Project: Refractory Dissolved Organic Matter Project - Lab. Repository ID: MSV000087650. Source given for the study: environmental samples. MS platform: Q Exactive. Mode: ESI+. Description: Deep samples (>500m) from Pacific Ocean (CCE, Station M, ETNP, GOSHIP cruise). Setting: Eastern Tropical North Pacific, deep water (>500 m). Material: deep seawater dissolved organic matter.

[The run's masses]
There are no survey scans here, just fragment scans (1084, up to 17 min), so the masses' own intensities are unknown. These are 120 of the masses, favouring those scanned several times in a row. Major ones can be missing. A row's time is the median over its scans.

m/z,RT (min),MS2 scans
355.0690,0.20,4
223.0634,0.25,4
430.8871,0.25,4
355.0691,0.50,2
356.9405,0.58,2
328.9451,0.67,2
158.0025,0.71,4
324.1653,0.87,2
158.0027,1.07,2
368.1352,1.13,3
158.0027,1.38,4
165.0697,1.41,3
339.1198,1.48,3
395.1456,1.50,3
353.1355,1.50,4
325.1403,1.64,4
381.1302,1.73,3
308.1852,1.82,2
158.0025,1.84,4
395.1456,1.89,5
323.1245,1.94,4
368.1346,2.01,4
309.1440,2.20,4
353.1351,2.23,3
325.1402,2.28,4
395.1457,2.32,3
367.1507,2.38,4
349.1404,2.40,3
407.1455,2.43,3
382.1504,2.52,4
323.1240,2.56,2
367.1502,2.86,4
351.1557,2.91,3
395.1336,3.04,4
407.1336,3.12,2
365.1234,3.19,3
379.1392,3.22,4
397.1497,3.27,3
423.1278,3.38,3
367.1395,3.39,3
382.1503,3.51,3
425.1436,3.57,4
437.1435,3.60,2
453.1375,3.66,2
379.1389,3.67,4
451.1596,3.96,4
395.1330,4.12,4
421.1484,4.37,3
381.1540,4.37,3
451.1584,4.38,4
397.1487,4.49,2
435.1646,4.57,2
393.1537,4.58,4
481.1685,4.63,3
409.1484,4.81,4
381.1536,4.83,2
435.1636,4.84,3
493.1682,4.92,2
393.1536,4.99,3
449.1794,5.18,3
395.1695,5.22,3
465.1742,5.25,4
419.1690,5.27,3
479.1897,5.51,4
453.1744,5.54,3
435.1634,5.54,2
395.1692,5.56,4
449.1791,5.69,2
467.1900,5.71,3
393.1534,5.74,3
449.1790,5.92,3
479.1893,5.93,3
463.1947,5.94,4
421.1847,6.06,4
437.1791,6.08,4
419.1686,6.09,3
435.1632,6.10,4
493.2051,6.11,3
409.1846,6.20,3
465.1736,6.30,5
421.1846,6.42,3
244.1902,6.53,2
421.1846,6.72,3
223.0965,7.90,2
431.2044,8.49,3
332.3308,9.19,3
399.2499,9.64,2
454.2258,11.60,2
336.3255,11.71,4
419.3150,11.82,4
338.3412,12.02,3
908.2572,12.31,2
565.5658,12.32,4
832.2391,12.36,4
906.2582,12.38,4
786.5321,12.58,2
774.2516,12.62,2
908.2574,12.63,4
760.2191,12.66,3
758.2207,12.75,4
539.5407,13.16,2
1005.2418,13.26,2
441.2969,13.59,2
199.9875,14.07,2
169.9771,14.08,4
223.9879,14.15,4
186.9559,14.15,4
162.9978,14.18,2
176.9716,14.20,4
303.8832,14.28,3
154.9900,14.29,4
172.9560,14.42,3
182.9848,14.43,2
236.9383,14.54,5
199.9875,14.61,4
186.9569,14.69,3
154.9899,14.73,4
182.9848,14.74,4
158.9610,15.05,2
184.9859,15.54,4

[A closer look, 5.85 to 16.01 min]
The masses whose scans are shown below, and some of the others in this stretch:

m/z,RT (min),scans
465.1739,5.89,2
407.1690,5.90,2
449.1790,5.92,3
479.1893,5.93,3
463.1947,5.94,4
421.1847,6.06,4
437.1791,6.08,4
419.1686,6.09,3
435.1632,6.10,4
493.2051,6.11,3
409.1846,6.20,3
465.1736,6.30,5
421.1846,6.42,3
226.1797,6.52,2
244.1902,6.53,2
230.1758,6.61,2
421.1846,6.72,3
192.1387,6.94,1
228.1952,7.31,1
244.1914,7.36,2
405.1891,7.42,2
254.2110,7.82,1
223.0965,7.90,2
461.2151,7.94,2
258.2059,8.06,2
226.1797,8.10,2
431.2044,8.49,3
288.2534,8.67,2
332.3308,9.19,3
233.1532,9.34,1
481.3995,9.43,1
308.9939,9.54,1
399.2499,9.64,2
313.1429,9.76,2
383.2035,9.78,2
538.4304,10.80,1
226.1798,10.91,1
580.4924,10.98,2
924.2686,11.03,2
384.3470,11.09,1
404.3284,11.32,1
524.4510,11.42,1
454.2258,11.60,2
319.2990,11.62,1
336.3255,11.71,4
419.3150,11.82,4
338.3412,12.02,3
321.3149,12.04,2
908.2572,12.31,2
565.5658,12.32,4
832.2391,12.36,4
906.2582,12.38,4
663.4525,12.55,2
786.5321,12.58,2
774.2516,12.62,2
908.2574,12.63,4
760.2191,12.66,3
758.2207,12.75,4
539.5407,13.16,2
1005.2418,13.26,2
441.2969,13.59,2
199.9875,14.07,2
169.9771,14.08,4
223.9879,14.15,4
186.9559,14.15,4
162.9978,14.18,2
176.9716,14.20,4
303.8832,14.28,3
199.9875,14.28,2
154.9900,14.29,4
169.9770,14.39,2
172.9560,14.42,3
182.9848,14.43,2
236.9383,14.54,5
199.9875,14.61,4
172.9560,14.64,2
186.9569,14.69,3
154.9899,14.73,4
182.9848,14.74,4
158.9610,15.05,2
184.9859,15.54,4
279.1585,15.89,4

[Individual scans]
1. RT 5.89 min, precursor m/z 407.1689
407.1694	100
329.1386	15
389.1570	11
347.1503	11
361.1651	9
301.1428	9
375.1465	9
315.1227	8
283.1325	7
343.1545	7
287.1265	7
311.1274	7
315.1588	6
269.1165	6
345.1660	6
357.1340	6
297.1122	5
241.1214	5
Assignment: Ion C21H27O8+, likely [M+H]+ of C21H26O8; structure open. (p = 0.82).
Annotated peaks:
- m/z 407.1694 precursor
- m/z 389.1570 C21H25O7+
- m/z 315.1588 C19H23O4+
- m/z 311.1274 C19H19O4+
- m/z 301.1428 C18H21O4+
- m/z 287.1265 C17H19O4+
- m/z 283.1325 C18H19O3+
- m/z 269.1165 C17H17O3+
- m/z 241.1214 C16H17O2+

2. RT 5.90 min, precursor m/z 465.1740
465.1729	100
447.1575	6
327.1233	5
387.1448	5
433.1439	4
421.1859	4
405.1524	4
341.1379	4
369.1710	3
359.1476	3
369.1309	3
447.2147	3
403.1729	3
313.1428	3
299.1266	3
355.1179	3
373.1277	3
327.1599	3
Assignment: Tentative composition C23H29O10+. A better scan would help confirm this.

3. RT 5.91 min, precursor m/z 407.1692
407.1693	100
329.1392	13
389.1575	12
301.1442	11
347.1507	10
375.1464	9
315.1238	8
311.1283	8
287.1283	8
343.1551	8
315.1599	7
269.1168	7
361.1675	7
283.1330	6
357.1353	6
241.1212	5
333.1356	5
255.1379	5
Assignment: Tentative composition C21H27O8+. A better scan would help confirm this.

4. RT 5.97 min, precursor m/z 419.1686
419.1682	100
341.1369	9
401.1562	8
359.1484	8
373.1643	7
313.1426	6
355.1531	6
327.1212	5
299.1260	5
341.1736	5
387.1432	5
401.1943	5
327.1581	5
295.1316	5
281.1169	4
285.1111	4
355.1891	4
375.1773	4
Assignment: Tentative composition C22H27O8+. (p = 0.88).
Annotated peaks:
- m/z 419.1682 precursor
- m/z 387.1432 C21H23O7+
- m/z 359.1484 C20H23O6+
- m/z 355.1531 C21H23O5+
- m/z 341.1736 C21H25O4+
- m/z 341.1369 C20H21O5+
- m/z 327.1581 C20H23O4+
- m/z 327.1212 C19H19O5+
- m/z 313.1426 C19H21O4+
- m/z 299.1260 C18H19O4+
- m/z 295.1316 C19H19O3+
- m/z 285.1111 C17H17O4+
- m/z 281.1169 C18H17O3+

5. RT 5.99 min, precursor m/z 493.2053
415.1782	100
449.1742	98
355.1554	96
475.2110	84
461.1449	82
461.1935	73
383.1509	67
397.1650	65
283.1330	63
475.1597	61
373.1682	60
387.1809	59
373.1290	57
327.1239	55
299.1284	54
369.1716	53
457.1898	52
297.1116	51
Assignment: Tentative composition C25H33O10+. A better scan would help confirm this.

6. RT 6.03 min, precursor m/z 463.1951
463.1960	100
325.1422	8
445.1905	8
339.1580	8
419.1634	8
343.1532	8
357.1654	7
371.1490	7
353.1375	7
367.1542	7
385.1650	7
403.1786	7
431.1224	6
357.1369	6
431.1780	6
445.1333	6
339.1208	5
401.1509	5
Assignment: Ion C24H31O9+, likely [M+H]+ of C24H30O9; structure open.

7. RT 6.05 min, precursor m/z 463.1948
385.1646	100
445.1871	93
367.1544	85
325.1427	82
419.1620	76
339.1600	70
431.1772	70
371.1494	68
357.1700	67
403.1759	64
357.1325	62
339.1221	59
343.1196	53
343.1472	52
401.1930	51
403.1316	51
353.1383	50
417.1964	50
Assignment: Ion C24H31O9+, likely [M+H]+ of C24H30O9; structure open.

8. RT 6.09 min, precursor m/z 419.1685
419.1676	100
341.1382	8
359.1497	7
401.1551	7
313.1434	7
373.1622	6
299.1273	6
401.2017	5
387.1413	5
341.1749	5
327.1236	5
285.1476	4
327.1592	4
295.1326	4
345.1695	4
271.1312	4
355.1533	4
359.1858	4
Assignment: Tentative composition C22H27O8+.

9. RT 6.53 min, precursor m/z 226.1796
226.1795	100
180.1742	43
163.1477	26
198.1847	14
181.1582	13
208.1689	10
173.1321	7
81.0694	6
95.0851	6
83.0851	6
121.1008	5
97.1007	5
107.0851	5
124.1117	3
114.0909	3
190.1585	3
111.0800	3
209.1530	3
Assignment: The ion is C13H24NO2+. (p = 1.00).
Annotated peaks:
- m/z 226.1795 precursor
- m/z 209.1530 C13H21O2+
- m/z 208.1689 C13H22NO+
- m/z 198.1847 C12H24NO+
- m/z 190.1585 C13H20N+
- m/z 181.1582 C12H21O+
- m/z 180.1742 C12H22N+
- m/z 173.1321 C13H17+
- m/z 163.1477 C12H19+
- m/z 124.1117 C8H14N+
- m/z 121.1008 C9H13+
- m/z 114.0909 C6H12NO+
- m/z 111.0800 C7H11O+
- m/z 107.0851 C8H11+
- m/z 97.1007 C7H13+
- m/z 95.0851 C7H11+
- m/z 83.0851 C6H11+
- m/z 81.0694 C6H9+

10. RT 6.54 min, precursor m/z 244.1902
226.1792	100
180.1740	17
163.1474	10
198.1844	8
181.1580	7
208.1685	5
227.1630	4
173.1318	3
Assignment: Ion C13H26NO3+, likely [M+H]+ of C13H25NO3; structure open. (p = 0.96).
Annotated peaks:
- m/z 226.1792 C13H24NO2+
- m/z 208.1685 C13H22NO+
- m/z 198.1844 C12H24NO+
- m/z 181.1580 C12H21O+
- m/z 180.1740 C12H22N+
- m/z 163.1474 C12H19+
Possible structures for C13H25NO3 [M+H]+ (probability):
- 13-amino-13-oxotridecanoic acid, NC(=O)CCCCCCCCCCCC(=O)O (in silico): 0.21
- other: 0.79

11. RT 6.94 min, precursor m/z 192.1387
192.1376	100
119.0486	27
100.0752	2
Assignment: The ion is C12H18NO+. (p = 1.00). Likely class: Benzene and substituted derivatives.
Annotated peaks:
- m/z 192.1376 precursor
- m/z 119.0486 C8H7O+
- m/z 100.0752 C5H10NO+

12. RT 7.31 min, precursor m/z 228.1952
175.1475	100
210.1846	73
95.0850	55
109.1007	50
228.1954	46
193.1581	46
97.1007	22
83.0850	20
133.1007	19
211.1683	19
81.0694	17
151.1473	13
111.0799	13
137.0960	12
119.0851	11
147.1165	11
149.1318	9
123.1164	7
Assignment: The ion is C13H26NO2+. (p = 1.00).
Annotated peaks:
- m/z 228.1954 precursor
- m/z 211.1683 C13H23O2+
- m/z 210.1846 C13H24NO+
- m/z 193.1581 C13H21O+
- m/z 175.1475 C13H19+
- m/z 151.1473 C11H19+
- m/z 149.1318 C11H17+
- m/z 147.1165 C11H15+
- m/z 133.1007 C10H13+
- m/z 123.1164 C9H15+
- m/z 119.0851 C9H11+
- m/z 111.0799 C7H11O+
- m/z 109.1007 C8H13+
- m/z 97.1007 C7H13+
- m/z 95.0850 C7H11+
- m/z 83.0850 C6H11+
- m/z 81.0694 C6H9+

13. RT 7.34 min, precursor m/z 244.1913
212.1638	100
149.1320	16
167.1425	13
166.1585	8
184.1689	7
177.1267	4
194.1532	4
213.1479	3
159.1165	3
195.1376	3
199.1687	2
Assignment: Ion C13H26NO3+, likely [M+H]+ of C13H25NO3; structure open. (p = 0.98).
Annotated peaks:
- m/z 212.1638 C12H22NO2+
- m/z 184.1689 C11H22NO+
- m/z 167.1425 C11H19O+
- m/z 166.1585 C11H20N+
- m/z 149.1320 C11H17+

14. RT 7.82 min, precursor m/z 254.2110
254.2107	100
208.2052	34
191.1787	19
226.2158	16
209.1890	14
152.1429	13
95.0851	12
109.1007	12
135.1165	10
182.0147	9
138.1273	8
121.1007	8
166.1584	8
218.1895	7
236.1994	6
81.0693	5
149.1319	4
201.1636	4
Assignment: The ion is C15H28NO2+. (p = 0.96).
Annotated peaks:
- m/z 254.2107 precursor
- m/z 236.1994 C15H26NO+
- m/z 226.2158 C14H28NO+
- m/z 218.1895 C15H24N+
- m/z 209.1890 C14H25O+
- m/z 208.2052 C14H26N+
- m/z 201.1636 C15H21+
- m/z 191.1787 C14H23+
- m/z 166.1584 C11H20N+
- m/z 152.1429 C10H18N+
- m/z 149.1319 C11H17+
- m/z 138.1273 C9H16N+
- m/z 135.1165 C10H15+
- m/z 121.1007 C9H13+
- m/z 109.1007 C8H13+
- m/z 95.0851 C7H11+
- m/z 81.0693 C6H9+

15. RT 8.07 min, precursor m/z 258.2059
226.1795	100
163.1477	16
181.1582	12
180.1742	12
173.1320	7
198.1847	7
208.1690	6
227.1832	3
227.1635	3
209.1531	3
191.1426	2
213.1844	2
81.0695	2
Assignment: Ion C14H28NO3+, likely [M+H]+ of C14H27NO3; structure open. (p = 0.97).
Annotated peaks:
- m/z 226.1795 C13H24NO2+
- m/z 208.1690 C13H22NO+
- m/z 198.1847 C12H24NO+
- m/z 181.1582 C12H21O+
- m/z 180.1742 C12H22N+
- m/z 173.1320 C13H17+
- m/z 163.1477 C12H19+
Possible structures for C14H27NO3 [M+H]+ (probability):
- COC(=O)CCCCCCCCCCCC(N)=O (in silico): 0.09
- 14-amino-14-oxotetradecanoic acid, NC(=O)CCCCCCCCCCCCC(=O)O (in silico): 0.03
- other: 0.88

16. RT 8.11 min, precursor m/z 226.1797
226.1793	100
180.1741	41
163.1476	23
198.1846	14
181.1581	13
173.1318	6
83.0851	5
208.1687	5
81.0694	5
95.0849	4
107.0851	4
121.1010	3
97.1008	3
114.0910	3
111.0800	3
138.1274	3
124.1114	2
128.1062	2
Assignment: The ion is C13H24NO2+. (p = 1.00).
Annotated peaks:
- m/z 226.1793 precursor
- m/z 208.1687 C13H22NO+
- m/z 198.1846 C12H24NO+
- m/z 181.1581 C12H21O+
- m/z 180.1741 C12H22N+
- m/z 173.1318 C13H17+
- m/z 163.1476 C12H19+
- m/z 138.1274 C9H16N+
- m/z 128.1062 C7H14NO+
- m/z 124.1114 C8H14N+
- m/z 121.1010 C9H13+
- m/z 114.0910 C6H12NO+
- m/z 111.0800 C7H11O+
- m/z 107.0851 C8H11+
- m/z 97.1008 C7H13+
- m/z 95.0849 C7H11+
- m/z 83.0851 C6H11+
- m/z 81.0694 C6H9+

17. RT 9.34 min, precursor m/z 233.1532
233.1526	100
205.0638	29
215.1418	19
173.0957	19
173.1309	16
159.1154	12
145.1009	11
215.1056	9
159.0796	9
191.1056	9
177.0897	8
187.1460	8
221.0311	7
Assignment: The ion is C15H21O2+. (p = 1.00).
Annotated peaks:
- m/z 233.1526 precursor
- m/z 215.1418 C15H19O+
- m/z 191.1056 C12H15O2+
- m/z 177.0897 C11H13O2+
- m/z 173.1309 C13H17+
- m/z 173.0957 C12H13O+
- m/z 159.1154 C12H15+
- m/z 159.0796 C11H11O+
- m/z 145.1009 C11H13+

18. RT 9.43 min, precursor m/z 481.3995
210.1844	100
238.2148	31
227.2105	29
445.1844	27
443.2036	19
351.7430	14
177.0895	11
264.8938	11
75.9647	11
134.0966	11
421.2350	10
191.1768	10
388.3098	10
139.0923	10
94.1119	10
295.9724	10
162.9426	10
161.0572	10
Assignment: The ion is C28H53N2O4+. A better scan would help confirm this. (p = 0.97).
Annotated peaks:
- m/z 238.2148 C15H28NO+
- m/z 227.2105 C13H27N2O+
- m/z 210.1844 C13H24NO+
- m/z 177.0895 C11H13O2+
- m/z 134.0966 C9H12N+

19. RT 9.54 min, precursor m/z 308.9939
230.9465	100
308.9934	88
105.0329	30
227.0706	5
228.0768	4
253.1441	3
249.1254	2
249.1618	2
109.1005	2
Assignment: Losses from the precursor: C6H6 to 230.9465. Candidate ion formulas, none certain: C14H14BrOS+ 0.16. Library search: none.

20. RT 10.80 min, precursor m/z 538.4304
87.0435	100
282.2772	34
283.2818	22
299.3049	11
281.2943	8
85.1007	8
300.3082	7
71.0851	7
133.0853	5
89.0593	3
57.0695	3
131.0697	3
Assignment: The ion is C28H60NO8+. (p = 0.99).
Annotated peaks:
- m/z 282.2772 C18H36NO+
- m/z 87.0435 C4H7O2+
- m/z 85.1007 C6H13+
- m/z 71.0851 C5H11+

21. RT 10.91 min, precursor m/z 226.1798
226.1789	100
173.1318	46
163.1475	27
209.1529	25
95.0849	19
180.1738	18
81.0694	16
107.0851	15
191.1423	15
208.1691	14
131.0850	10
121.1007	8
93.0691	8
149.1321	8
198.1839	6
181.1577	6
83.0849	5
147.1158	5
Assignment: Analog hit: Brassylic acid | O=C(O)CCCCCCCCCCCC(=O)O | [M+H-H2O]+ | delta -0.9840 | +HN -O. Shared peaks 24, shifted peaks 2. Ion formula C13H24NO2+. Treat the relationship as a lead only.
Annotated peaks:
- m/z 226.1789 precursor
- m/z 209.1529 C13H21O2+
- m/z 208.1691 C13H22NO+
- m/z 191.1423 C13H19O+
- m/z 181.1577 C12H21O+
- m/z 180.1738 C12H22N+
- m/z 173.1318 C13H17+
- m/z 163.1475 C12H19+
- m/z 149.1321 C11H17+
- m/z 147.1158 C11H15+
- m/z 131.0850 C10H11+
- m/z 121.1007 C9H13+
- m/z 107.0851 C8H11+
- m/z 95.0849 C7H11+
- m/z 93.0691 C7H9+
- m/z 83.0849 C6H11+
- m/z 81.0694 C6H9+

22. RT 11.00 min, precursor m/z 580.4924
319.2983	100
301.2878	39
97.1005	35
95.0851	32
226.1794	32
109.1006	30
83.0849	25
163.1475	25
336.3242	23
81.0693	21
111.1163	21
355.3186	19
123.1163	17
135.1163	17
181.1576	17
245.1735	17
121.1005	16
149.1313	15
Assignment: Tentative composition C35H66NO5+. (p = 0.82).
Annotated peaks:
- m/z 355.3186 C22H43O3+
- m/z 336.3242 C22H42NO+
- m/z 319.2983 C22H39O+
- m/z 301.2878 C22H37+
- m/z 245.1735 C13H25O4+
- m/z 226.1794 C13H24NO2+
- m/z 181.1576 C12H21O+
- m/z 163.1475 C12H19+
- m/z 149.1313 C11H17+
- m/z 135.1163 C10H15+
- m/z 123.1163 C9H15+
- m/z 121.1005 C9H13+
- m/z 111.1163 C8H15+
- m/z 109.1006 C8H13+
- m/z 97.1005 C7H13+
- m/z 95.0851 C7H11+
- m/z 83.0849 C6H11+
- m/z 81.0693 C6H9+

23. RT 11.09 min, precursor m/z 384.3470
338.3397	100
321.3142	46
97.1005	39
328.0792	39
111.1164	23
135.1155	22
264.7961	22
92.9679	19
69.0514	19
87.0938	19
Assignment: The ion is C23H46NO3+. (p = 0.97).
Annotated peaks:
- m/z 338.3397 C22H44NO+
- m/z 321.3142 C22H41O+
- m/z 135.1155 C10H15+
- m/z 111.1164 C8H15+
- m/z 97.1005 C7H13+

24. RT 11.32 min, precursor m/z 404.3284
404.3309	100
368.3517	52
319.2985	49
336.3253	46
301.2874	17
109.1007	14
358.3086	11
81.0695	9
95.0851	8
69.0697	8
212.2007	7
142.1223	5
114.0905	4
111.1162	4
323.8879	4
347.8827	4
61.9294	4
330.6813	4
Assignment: Losses from the precursor: HCl to 368.3517. By mass alone: 142.1223 C8H16NO+, 114.0905 C6H12NO+, 111.1162 C8H15+, 109.1007 C8H13+, 95.0851 C7H11+, 81.0695 C6H9+, 69.0697 C5H9+. No formula scored well. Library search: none.

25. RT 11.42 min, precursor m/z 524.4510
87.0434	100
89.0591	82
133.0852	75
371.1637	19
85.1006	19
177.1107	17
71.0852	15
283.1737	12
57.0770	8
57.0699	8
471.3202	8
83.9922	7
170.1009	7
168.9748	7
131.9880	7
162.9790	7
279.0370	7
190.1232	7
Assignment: Ion C28H62NO7+, likely [M+NH4]+ of C28H58O7; structure open. (p = 0.75).
Annotated peaks:
- m/z 283.1737 C12H27O7+
- m/z 87.0434 C4H7O2+
- m/z 85.1006 C6H13+
- m/z 71.0852 C5H11+
- m/z 57.0699 C4H9+
Possible structures for C28H58O7 [M+NH4]+ (probability):
- CCCCCCCCCCCCCCCCOCCOCCOCCOCCOCCOCCO: 0.48
- CCCCCCCCOCCOCCOCCOCCOCCOCCOCCCCCCCC: 0.04
- CC(C)(C)OCCCCCCCCCCCCCCOCCOCCOCCOCCOCCO: 0.03
- other: 0.45

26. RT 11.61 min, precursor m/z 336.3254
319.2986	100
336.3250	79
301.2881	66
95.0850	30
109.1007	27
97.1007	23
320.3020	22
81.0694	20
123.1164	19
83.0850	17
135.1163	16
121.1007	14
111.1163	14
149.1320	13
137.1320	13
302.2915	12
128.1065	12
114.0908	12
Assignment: The ion is C22H42NO+. (p = 0.98).
Annotated peaks:
- m/z 336.3250 precursor
- m/z 319.2986 C22H39O+
- m/z 301.2881 C22H37+
- m/z 149.1320 C11H17+
- m/z 137.1320 C10H17+
- m/z 135.1163 C10H15+
- m/z 128.1065 C7H14NO+
- m/z 123.1164 C9H15+
- m/z 121.1007 C9H13+
- m/z 114.0908 C6H12NO+
- m/z 111.1163 C8H15+
- m/z 109.1007 C8H13+
- m/z 97.1007 C7H13+
- m/z 95.0850 C7H11+
- m/z 83.0850 C6H11+
- m/z 81.0694 C6H9+

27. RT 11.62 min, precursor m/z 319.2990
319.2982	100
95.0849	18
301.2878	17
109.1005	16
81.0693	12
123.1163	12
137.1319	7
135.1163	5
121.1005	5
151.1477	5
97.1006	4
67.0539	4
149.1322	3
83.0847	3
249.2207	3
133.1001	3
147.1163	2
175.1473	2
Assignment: The ion is C22H39O+. (p = 1.00). Likely class: Fatty Acyls.
Annotated peaks:
- m/z 319.2982 precursor
- m/z 301.2878 C22H37+
- m/z 249.2207 C17H29O+
- m/z 175.1473 C13H19+
- m/z 151.1477 C11H19+
- m/z 149.1322 C11H17+
- m/z 147.1163 C11H15+
- m/z 137.1319 C10H17+
- m/z 135.1163 C10H15+
- m/z 133.1001 C10H13+
- m/z 123.1163 C9H15+
- m/z 121.1005 C9H13+
- m/z 109.1005 C8H13+
- m/z 97.1006 C7H13+
- m/z 95.0849 C7H11+
- m/z 83.0847 C6H11+
- m/z 81.0693 C6H9+
- m/z 67.0539 C5H7+

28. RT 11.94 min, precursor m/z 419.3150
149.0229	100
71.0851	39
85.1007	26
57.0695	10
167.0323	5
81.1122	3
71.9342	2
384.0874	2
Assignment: Best formula C26H42O4 as [M+H]+; not identified further.
Annotated peaks:
- m/z 167.0323 C8H7O4+
- m/z 149.0229 C8H5O3+
- m/z 85.1007 C6H13+
- m/z 71.0851 C5H11+
- m/z 57.0695 C4H9+

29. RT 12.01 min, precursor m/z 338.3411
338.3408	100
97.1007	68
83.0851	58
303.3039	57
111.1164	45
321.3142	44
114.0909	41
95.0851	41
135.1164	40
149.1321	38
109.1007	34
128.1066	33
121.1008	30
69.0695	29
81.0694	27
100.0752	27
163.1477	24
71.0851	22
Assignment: Ion C22H44NO+, likely [M+H]+ of C22H43NO; structure open. (p = 0.97).
Annotated peaks:
- m/z 338.3408 precursor
- m/z 321.3142 C22H41O+
- m/z 303.3039 C22H39+
- m/z 163.1477 C12H19+
- m/z 149.1321 C11H17+
- m/z 135.1164 C10H15+
- m/z 128.1066 C7H14NO+
- m/z 121.1008 C9H13+
- m/z 114.0909 C6H12NO+
- m/z 111.1164 C8H15+
- m/z 109.1007 C8H13+
- m/z 100.0752 C5H10NO+
- m/z 97.1007 C7H13+
- m/z 95.0851 C7H11+
- m/z 83.0851 C6H11+
- m/z 81.0694 C6H9+
- m/z 71.0851 C5H11+
- m/z 69.0695 C5H9+

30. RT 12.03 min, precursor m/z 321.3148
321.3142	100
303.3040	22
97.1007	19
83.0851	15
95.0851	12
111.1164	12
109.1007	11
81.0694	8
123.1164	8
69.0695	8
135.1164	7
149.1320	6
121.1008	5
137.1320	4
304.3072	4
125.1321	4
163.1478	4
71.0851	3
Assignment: Elutes with scan 29, and the two masses fit one molecule, C22H43NO, as [M+H]+ there and [M+H-NH3]+ here. That would make the ion C22H41O+.
Annotated peaks:
- m/z 321.3142 precursor
- m/z 303.3040 C22H39+
- m/z 163.1478 C12H19+
- m/z 149.1320 C11H17+
- m/z 137.1320 C10H17+
- m/z 135.1164 C10H15+
- m/z 125.1321 C9H17+
- m/z 123.1164 C9H15+
- m/z 121.1008 C9H13+
- m/z 111.1164 C8H15+
- m/z 109.1007 C8H13+
- m/z 97.1007 C7H13+
- m/z 95.0851 C7H11+
- m/z 83.0851 C6H11+
- m/z 81.0694 C6H9+
- m/z 71.0851 C5H11+
- m/z 69.0695 C5H9+

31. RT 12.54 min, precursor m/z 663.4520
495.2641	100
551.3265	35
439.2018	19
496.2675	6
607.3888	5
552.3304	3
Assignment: Putatively Tris(2,4-di-tert-butylphenyl)phosphate (C42H63O4P, [M+H]+): CC(C)(C)c1ccc(OP(=O)(Oc2ccc(C(C)(C)C)cc2C(C)(C)C)Oc2ccc(C(C)(C)C)cc2C(C)(C)C)c(C(C)(C)C)c1.
Annotated peaks:
- m/z 607.3888 C38H56O4P+
- m/z 551.3265 C34H48O4P+
- m/z 495.2641 C30H40O4P+
- m/z 439.2018 C26H32O4P+

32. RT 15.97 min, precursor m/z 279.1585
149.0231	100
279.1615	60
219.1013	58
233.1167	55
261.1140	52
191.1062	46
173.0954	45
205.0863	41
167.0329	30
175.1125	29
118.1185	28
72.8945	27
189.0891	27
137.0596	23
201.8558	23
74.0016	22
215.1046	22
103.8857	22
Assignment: The ion is C16H23O4+. (p = 0.98). Likely class: Benzene and substituted derivatives.
Annotated peaks:
- m/z 233.1167 C14H17O3+
- m/z 219.1013 C13H15O3+
- m/z 191.1062 C12H15O2+
- m/z 173.0954 C12H13O+
- m/z 167.0329 C8H7O4+
- m/z 149.0231 C8H5O3+
- m/z 137.0596 C8H9O2+
Possible structures for C16H22O4 [M+H]+ (probability):
- Dibutyl terephthalate, CCCCOC(=O)c1ccc(C(=O)OCCCC)cc1: 0.12
- Octyl hydrogen phthalate, CCCCCCCCOC(=O)c1ccccc1C(=O)O: 0.07
- Dibutyl phthalate, CCCCOC(=O)c1ccccc1C(=O)OCCCC: 0.07
- 2-Methyl butyl propyl phthalate, CCCOC(=O)c1ccccc1C(=O)OCC(C)CC: 0.05
- other: 0.69

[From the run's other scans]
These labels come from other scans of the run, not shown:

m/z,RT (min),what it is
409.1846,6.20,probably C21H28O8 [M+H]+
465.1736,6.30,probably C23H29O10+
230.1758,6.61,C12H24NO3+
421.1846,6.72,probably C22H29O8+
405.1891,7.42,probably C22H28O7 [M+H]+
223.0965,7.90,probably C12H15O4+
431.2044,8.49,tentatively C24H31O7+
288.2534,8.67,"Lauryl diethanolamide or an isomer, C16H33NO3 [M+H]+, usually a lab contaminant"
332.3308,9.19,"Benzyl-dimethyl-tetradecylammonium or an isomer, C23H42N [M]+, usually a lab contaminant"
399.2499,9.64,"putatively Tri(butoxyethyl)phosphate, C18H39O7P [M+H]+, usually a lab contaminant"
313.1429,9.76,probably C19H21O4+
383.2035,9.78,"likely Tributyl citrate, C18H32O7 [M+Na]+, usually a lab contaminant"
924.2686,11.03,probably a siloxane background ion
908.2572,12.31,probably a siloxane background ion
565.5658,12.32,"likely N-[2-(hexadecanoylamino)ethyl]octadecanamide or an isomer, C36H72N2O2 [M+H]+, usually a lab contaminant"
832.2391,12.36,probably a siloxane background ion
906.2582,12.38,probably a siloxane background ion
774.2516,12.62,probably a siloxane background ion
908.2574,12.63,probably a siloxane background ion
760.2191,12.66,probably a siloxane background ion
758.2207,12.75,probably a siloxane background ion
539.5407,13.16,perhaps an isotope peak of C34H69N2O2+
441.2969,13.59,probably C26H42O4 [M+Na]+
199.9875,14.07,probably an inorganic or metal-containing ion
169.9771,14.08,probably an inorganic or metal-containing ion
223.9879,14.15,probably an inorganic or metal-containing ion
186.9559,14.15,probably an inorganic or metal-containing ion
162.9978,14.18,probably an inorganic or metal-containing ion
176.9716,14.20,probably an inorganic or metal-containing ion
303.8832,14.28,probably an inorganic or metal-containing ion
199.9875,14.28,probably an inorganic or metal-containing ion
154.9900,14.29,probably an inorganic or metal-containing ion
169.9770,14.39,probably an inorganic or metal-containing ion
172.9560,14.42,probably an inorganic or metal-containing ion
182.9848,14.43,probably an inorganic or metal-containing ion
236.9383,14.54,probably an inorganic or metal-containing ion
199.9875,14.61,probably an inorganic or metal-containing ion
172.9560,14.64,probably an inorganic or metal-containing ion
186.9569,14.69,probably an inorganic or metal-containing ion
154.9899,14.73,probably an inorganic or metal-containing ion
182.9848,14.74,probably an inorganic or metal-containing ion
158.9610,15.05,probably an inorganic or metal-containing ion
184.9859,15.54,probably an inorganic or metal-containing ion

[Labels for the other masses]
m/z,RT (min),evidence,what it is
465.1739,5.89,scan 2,tentatively C23H29O10+
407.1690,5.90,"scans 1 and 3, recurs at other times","probably C21H26O8 [M+H]+ (perhaps background, or a peak's tail)"
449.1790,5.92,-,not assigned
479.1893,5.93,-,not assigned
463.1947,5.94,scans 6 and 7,probably C24H30O9 [M+H]+
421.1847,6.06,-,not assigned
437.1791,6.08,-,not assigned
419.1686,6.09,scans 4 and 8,tentatively C22H27O8+
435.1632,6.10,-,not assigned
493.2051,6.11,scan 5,tentatively C25H33O10+
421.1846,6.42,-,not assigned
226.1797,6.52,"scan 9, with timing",probably [M+H-H2O]+ of the molecule that gives 244.1902 (C13H25NO3)
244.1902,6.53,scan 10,probably C13H25NO3 [M+H]+
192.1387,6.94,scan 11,C12H18NO+
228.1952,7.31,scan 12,C13H26NO2+
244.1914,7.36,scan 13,probably C13H25NO3 [M+H]+
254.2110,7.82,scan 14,C15H28NO2+
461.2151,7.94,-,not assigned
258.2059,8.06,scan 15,probably C14H27NO3 [M+H]+
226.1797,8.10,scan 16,C13H24NO2+
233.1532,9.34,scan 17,C15H21O2+
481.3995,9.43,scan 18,probably C28H53N2O4+
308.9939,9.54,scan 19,not assigned
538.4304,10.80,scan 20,C28H60NO8+
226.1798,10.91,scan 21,C13H24NO2+
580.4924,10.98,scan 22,tentatively C35H66NO5+
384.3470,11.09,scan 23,C23H46NO3+
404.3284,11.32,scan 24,not assigned
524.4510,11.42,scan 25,probably C28H58O7 [M+NH4]+
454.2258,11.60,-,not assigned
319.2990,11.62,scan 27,C22H39O+
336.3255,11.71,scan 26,C22H42NO+
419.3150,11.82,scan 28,probably C26H42O4 [M+H]+
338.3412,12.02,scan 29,probably C22H43NO [M+H]+
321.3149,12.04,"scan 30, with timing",probably [M+H-NH3]+ of the molecule that gives 338.3412 (C22H43NO)
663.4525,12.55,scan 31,"putatively Tris(2,4-di-tert-butylphenyl)phosphate, C42H63O4P [M+H]+, usually a lab contaminant"
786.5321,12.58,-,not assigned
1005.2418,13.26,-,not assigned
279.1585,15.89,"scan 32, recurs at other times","C16H23O4+ (perhaps background, or a peak's tail)"

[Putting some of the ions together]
- At 6.53 min, 2 masses probably come from one molecule, C13H25NO3: 244.1902 [M+H]+ and 226.1797 [M+H-H2O]+.
- At 12.02 min, 2 masses probably come from one molecule, C22H43NO: 338.3412 [M+H]+ and 321.3149 [M+H-NH3]+.